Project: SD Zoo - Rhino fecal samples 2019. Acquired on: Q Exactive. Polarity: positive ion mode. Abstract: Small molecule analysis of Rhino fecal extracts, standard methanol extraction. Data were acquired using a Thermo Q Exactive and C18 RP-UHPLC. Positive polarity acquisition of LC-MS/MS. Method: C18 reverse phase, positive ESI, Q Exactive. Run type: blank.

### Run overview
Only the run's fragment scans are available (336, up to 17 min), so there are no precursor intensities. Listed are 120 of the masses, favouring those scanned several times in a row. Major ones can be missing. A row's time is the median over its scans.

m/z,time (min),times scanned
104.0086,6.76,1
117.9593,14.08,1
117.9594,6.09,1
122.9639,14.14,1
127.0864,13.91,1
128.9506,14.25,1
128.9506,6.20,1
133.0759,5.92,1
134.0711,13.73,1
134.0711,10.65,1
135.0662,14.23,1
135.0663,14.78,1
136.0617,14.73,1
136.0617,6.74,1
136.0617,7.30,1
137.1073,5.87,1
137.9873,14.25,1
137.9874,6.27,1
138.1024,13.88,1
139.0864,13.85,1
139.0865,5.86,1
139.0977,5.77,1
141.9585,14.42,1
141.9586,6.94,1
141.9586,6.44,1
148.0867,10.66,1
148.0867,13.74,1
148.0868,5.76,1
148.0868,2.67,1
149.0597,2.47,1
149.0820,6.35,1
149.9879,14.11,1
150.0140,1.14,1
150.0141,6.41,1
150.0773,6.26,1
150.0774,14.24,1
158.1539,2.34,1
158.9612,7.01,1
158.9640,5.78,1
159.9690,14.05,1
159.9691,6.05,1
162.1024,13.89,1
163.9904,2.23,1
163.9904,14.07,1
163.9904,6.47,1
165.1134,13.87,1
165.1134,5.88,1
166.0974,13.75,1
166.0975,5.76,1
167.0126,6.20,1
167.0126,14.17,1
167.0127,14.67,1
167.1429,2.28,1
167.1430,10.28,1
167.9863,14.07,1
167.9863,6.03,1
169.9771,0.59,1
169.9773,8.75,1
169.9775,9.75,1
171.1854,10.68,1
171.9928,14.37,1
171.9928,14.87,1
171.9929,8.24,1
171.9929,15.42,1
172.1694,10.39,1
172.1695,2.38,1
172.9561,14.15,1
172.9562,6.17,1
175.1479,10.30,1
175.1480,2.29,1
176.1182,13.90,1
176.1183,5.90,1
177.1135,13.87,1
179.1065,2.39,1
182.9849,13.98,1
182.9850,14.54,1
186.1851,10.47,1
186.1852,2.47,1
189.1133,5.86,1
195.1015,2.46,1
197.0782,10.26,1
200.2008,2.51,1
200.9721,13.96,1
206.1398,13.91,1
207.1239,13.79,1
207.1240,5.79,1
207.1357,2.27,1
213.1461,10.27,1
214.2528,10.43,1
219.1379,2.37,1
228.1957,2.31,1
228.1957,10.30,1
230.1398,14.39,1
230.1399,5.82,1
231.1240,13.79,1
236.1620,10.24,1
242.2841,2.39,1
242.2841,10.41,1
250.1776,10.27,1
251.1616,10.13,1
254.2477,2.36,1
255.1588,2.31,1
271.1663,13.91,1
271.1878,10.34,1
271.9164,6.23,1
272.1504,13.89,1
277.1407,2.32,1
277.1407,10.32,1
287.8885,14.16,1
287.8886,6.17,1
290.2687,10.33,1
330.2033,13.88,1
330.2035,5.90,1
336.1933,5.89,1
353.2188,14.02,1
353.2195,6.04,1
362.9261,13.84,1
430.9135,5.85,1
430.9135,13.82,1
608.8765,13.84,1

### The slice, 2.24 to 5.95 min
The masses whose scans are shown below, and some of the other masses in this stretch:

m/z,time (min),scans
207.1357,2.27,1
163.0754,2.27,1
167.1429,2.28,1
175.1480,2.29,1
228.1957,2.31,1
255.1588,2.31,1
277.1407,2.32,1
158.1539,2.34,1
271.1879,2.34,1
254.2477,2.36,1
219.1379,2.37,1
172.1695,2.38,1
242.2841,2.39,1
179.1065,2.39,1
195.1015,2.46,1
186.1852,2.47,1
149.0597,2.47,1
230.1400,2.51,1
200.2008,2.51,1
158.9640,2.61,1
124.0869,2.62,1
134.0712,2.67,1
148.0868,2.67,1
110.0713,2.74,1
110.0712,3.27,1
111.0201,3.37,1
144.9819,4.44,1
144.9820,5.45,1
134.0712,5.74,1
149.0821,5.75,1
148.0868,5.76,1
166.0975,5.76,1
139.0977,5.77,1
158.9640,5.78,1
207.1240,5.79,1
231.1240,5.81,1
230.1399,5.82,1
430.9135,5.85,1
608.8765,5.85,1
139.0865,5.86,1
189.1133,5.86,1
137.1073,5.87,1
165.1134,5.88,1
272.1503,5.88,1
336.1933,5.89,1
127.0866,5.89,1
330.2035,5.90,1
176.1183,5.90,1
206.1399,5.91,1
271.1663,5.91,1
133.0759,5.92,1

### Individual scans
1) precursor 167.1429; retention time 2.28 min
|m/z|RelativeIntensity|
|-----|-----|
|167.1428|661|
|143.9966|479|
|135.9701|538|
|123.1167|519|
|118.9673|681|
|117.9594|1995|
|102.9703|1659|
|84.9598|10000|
Ion formula probably C11H19O+. A better scan would help confirm this. Some main peaks are unassigned, so the spectrum may be mixed.

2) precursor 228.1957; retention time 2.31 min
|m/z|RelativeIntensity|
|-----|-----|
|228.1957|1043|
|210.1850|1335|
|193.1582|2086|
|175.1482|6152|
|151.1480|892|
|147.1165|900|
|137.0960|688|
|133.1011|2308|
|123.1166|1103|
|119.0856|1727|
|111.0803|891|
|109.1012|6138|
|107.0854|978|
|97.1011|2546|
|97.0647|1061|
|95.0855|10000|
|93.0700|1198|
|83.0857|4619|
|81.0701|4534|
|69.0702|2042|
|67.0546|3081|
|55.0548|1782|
Composition C13H26NO2+; not identified further. Estimated probability 1.00. Likely class: Fatty Acyls.
Peaks: 228.1957 = C13H26NO2+ (precursor); 210.1850 = C13H24NO+; 193.1582 = C13H21O+; 175.1482 = C13H19+; 151.1480 = C11H19+; 147.1165 = C11H15+; 133.1011 = C10H13+; 123.1166 = C9H15+; 119.0856 = C9H11+; 111.0803 = C7H11O+; 109.1012 = C8H13+; 107.0854 = C8H11+; 97.1011 = C7H13+; 97.0647 = C6H9O+; 95.0855 = C7H11+; 93.0700 = C7H9+; 83.0857 = C6H11+; 81.0701 = C6H9+; 69.0702 = C5H9+; 67.0546 = C5H7+; 55.0548 = C4H7+

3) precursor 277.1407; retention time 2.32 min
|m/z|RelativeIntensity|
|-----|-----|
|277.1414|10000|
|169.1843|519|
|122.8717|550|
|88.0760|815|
Composition C14H22NaO4+; not identified further. Another ion of the same compound would help confirm this.

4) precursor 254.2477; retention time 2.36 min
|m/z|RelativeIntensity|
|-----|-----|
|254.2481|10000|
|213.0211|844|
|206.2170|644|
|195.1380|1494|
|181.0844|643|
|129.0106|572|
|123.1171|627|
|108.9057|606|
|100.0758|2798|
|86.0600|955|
Ion formula probably C16H32NO+.

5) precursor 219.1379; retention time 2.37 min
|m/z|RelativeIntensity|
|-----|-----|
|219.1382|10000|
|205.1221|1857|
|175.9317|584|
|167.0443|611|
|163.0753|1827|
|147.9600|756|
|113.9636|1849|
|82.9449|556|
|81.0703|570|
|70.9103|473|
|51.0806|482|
Composition C14H19O2+; not identified further.

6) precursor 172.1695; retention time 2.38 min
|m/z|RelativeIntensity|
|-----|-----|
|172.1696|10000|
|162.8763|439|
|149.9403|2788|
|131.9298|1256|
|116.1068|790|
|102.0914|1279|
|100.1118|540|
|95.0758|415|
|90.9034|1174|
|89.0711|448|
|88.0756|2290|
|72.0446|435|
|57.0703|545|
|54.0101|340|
Ion C10H22NO+, likely [M+H]+ of C10H21NO; structure open.

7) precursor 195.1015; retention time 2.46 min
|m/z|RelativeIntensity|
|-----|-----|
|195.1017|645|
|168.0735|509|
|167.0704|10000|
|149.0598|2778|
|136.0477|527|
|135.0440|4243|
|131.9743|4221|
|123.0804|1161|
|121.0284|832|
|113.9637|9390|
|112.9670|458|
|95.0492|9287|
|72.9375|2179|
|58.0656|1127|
Tentatively Ethyl 4-ethoxybenzoate, CCOC(=O)c1ccc(OCC)cc1 or a related isomer (C11H14O3, [M+H]+). Estimated probability 0.50. Likely class: Benzene and substituted derivatives.
Ranked candidates for C11H14O3 [M+H]+: Ethyl 4-ethoxybenzoate, CCOC(=O)c1ccc(OCC)cc1, p=25%; none of these, p=75%
Peaks: 195.1017 = C11H15O3+ (precursor); 167.0704 = C9H11O3+; 149.0598 = C9H9O2+; 135.0440 = C8H7O2+; 123.0804 = C8H11O+; 121.0284 = C7H5O2+; 95.0492 = C6H7O+

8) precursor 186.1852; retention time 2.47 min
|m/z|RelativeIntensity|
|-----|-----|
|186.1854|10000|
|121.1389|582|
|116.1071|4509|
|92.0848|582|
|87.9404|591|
Ion C11H24NO+, likely [M+H]+ of C11H23NO; structure open. Estimated probability 0.90.
Peaks: 186.1854 = C11H24NO+ (precursor); 116.1071 = C6H14NO+

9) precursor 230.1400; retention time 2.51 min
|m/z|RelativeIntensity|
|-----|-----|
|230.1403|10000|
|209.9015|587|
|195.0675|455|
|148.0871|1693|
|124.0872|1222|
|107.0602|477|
Ion formula probably C12H16N5+. Estimated probability 0.83.
Peaks: 230.1403 = C12H16N5+ (precursor); 148.0871 = C8H10N3+; 124.0872 = C6H10N3+; 107.0602 = C6H7N2+

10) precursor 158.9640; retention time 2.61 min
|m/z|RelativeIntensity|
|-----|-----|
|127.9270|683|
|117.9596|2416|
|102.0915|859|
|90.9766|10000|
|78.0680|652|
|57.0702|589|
Likely salt cluster ion. Estimated probability 0.80.

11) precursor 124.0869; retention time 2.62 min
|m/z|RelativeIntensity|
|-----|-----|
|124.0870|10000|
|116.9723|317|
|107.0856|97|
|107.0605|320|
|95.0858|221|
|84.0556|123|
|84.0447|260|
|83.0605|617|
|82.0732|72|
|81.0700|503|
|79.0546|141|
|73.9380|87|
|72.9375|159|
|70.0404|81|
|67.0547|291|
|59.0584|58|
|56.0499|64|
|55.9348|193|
Composition C6H10N3+; not identified further.

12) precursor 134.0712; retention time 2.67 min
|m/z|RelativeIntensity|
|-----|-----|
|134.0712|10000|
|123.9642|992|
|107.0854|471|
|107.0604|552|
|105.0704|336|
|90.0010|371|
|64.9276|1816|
Ion formula probably C7H8N3+. The call may need more than this one scan.

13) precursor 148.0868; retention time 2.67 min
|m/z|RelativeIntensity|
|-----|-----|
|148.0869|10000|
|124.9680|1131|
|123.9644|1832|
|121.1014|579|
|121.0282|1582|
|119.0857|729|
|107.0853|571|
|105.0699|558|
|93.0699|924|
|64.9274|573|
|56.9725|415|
Ion formula probably C8H10N3+. The call may need more than this one scan.

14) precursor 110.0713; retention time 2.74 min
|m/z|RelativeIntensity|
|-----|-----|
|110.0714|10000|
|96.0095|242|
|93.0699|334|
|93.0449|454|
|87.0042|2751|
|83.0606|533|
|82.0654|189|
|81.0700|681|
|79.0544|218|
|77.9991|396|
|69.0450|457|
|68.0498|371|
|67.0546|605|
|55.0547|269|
Ion C5H8N3+, likely [M+H]+ of C5H7N3; structure open.

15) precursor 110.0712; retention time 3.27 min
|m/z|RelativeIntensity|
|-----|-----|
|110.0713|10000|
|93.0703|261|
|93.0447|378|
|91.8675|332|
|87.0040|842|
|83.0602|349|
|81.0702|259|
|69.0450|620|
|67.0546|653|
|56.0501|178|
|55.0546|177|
Composition C5H8N3+; not identified further.

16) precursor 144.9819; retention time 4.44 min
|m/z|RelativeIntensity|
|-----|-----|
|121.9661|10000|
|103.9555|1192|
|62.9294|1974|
Likely inorganic or metal-containing ion. Estimated probability 0.80.

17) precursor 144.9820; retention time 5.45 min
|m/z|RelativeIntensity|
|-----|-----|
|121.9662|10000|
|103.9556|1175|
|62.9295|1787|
Likely inorganic or metal-containing ion. Estimated probability 0.80.

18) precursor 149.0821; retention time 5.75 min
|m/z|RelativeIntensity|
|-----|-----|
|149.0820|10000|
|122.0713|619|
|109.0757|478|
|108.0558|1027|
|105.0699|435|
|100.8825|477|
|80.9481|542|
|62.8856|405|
Composition C7H9N4+; not identified further. Estimated probability 0.98.
Peaks: 149.0820 = C7H9N4+ (precursor); 122.0713 = C6H8N3+; 109.0757 = C6H9N2+; 108.0558 = C5H6N3+

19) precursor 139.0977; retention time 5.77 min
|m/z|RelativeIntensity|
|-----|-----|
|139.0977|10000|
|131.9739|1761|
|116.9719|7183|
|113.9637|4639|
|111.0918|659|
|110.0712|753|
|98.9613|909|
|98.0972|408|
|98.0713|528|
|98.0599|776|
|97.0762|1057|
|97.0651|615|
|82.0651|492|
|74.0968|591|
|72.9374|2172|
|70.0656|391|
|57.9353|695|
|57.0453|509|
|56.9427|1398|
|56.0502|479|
Ion formula probably C6H11N4+.

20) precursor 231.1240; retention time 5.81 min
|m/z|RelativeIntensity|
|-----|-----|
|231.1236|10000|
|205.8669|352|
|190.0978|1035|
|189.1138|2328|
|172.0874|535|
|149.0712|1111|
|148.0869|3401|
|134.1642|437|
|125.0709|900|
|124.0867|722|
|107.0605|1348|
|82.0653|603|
Composition C12H15N4O+; not identified further. Estimated probability 1.00.
Peaks: 231.1236 = C12H15N4O+ (precursor); 190.0978 = C10H12N3O+; 189.1138 = C10H13N4+; 172.0874 = C10H10N3+; 149.0712 = C8H9N2O+; 148.0869 = C8H10N3+; 125.0709 = C6H9N2O+; 124.0867 = C6H10N3+; 107.0605 = C6H7N2+; 82.0653 = C5H8N+

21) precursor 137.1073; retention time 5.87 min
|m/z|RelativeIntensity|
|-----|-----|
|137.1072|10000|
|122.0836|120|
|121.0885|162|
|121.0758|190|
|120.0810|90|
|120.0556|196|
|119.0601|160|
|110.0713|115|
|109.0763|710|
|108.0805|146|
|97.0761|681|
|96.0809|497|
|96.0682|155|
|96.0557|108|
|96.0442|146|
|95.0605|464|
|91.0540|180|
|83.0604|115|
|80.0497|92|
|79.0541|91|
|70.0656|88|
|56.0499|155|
Composition C8H13N2+; not identified further. Estimated probability 1.00.
Peaks: 137.1072 = C8H13N2+ (precursor); 122.0836 = C7H10N2+•; 121.0885 = C8H11N+•; 121.0758 = C7H9N2+; 120.0810 = C8H10N+; 109.0763 = C6H9N2+; 108.0805 = C7H10N+; 97.0761 = C5H9N2+; 96.0809 = C6H10N+; 95.0605 = C5H7N2+; 91.0540 = C7H7+; 83.0604 = C4H7N2+; 80.0497 = C5H6N+; 79.0541 = C6H7+; 70.0656 = C4H8N+; 56.0499 = C3H6N+

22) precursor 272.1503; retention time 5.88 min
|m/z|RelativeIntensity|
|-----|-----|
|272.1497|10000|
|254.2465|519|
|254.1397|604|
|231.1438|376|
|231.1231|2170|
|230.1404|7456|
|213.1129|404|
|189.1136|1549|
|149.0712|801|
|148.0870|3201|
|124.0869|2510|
Composition C14H18N5O+; not identified further. Another ion of the same compound would help confirm this. Estimated probability 0.97.
Peaks: 272.1497 = C14H18N5O+ (precursor); 254.1397 = C14H16N5+; 230.1404 = C12H16N5+; 213.1129 = C12H13N4+; 189.1136 = C10H13N4+; 149.0712 = C8H9N2O+; 148.0870 = C8H10N3+; 124.0869 = C6H10N3+

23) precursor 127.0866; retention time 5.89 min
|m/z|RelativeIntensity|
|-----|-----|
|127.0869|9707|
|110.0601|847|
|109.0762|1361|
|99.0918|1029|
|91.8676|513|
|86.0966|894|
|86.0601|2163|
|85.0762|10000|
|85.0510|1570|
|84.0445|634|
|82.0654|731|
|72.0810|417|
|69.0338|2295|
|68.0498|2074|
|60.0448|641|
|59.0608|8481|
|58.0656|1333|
Composition C6H11N2O+; not identified further. Estimated probability 1.00.
Peaks: 127.0869 = C6H11N2O+ (precursor); 110.0601 = C6H8NO+; 109.0762 = C6H9N2+; 99.0918 = C5H11N2+; 86.0601 = C4H8NO+; 85.0762 = C4H9N2+; 84.0445 = C4H6NO+; 82.0654 = C5H8N+; 72.0810 = C4H10N+; 69.0338 = C4H5O+; 68.0498 = C4H6N+; 60.0448 = C2H6NO+; 59.0608 = C2H7N2+; 58.0656 = C3H8N+

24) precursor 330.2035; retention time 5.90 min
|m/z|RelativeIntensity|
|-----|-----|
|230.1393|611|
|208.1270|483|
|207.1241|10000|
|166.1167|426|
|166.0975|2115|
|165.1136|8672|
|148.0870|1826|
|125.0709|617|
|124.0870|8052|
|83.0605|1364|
Ion formula probably C16H24N7O+. Another ion of the same compound would help confirm this. Estimated probability 0.52.
Peaks: 230.1393 = C12H16N5+; 207.1241 = C10H15N4O+; 166.0975 = C8H12N3O+; 165.1136 = C8H13N4+; 148.0870 = C8H10N3+; 125.0709 = C6H9N2O+; 124.0870 = C6H10N3+; 83.0605 = C4H7N2+

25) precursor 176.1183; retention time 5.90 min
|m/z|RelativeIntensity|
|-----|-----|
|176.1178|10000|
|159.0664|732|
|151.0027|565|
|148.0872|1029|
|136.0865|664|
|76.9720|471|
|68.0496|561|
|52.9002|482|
Ion C10H14N3+, likely [M+H]+ of C10H13N3; structure open. Estimated probability 0.87.
Ranked candidates for C10H13N3 [M+H]+: 4-methyl-2-(3-methyl-4,5-dihydro-1H-pyrazol-1-yl)pyridine, CC1=NN(c2cc(C)ccn2)CC1, p=12%; CC12CCC(C1)c1cnc(N)nc12, p=5%; none of these, p=83%
Peaks: 176.1178 = C10H14N3+ (precursor); 148.0872 = C8H10N3+; 136.0865 = C7H10N3+; 68.0496 = C4H6N+

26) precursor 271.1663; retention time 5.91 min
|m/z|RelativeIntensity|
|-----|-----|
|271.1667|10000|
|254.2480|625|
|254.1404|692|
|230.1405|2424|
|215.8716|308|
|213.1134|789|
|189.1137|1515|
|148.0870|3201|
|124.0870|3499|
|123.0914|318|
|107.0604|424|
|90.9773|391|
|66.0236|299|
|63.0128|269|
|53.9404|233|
Ion formula probably C14H19N6+. Estimated probability 0.58.
Peaks: 271.1667 = C14H19N6+ (precursor); 254.1404 = C14H16N5+; 230.1405 = C12H16N5+; 213.1134 = C12H13N4+; 189.1137 = C10H13N4+; 148.0870 = C8H10N3+; 124.0870 = C6H10N3+; 123.0914 = C7H11N2+; 107.0604 = C6H7N2+

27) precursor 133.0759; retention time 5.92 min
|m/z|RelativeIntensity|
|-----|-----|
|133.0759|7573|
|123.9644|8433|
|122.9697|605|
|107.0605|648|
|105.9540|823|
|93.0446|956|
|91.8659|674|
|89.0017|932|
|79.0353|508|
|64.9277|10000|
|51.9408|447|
Formula: undetermined. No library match.

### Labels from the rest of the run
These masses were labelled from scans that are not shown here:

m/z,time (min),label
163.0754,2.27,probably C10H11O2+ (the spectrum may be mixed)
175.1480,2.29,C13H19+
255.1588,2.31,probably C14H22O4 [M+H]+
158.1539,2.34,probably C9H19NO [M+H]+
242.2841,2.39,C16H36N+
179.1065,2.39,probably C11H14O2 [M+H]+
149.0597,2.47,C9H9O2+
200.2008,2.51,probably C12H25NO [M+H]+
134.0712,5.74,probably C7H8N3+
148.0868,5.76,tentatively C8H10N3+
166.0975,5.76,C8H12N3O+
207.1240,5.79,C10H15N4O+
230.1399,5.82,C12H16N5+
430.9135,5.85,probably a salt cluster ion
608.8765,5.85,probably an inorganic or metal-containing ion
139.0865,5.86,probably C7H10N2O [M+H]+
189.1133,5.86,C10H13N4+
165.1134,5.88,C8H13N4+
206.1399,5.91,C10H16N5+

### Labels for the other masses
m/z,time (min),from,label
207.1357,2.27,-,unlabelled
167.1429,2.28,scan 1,tentatively C11H19O+ (the spectrum may be mixed)
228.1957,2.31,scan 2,C13H26NO2+
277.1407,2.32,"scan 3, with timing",probably [M+Na]+ of the molecule that gives 255.1588 (C14H22O4)
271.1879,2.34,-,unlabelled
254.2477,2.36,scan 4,tentatively C16H32NO+
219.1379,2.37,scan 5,probably C14H19O2+
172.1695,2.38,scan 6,probably C10H21NO [M+H]+
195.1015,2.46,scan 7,"tentatively Ethyl 4-ethoxybenzoate or an isomer, C11H14O3 [M+H]+"
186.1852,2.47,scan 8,probably C11H23NO [M+H]+
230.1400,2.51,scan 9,tentatively C12H16N5+
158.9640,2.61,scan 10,probably a salt cluster ion
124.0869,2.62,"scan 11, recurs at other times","probably C6H10N3+ (perhaps background, or a peak's tail)"
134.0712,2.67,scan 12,tentatively C7H8N3+
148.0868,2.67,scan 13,tentatively C8H10N3+
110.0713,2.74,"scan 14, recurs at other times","probably C5H7N3 [M+H]+ (perhaps background, or a peak's tail)"
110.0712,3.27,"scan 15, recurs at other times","probably C5H8N3+ (perhaps background, or a peak's tail)"
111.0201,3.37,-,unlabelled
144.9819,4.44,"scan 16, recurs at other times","probably an inorganic or metal-containing ion (perhaps background, or a peak's tail)"
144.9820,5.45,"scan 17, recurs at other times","probably an inorganic or metal-containing ion (perhaps background, or a peak's tail)"
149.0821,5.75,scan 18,C7H9N4+
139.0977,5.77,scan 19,tentatively C6H11N4+
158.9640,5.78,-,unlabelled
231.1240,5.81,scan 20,C12H15N4O+
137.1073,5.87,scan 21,C8H13N2+
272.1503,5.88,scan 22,probably C14H18N5O+
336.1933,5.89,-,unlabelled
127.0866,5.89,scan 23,C6H11N2O+
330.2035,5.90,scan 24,tentatively C16H24N7O+
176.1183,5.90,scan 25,probably C10H13N3 [M+H]+
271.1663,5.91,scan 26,tentatively C14H19N6+
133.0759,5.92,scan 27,unlabelled

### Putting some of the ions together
- At 2.31 min, 2 masses probably come from one molecule, C14H22O4: 255.1588 [M+H]+ and 277.1407 [M+Na]+.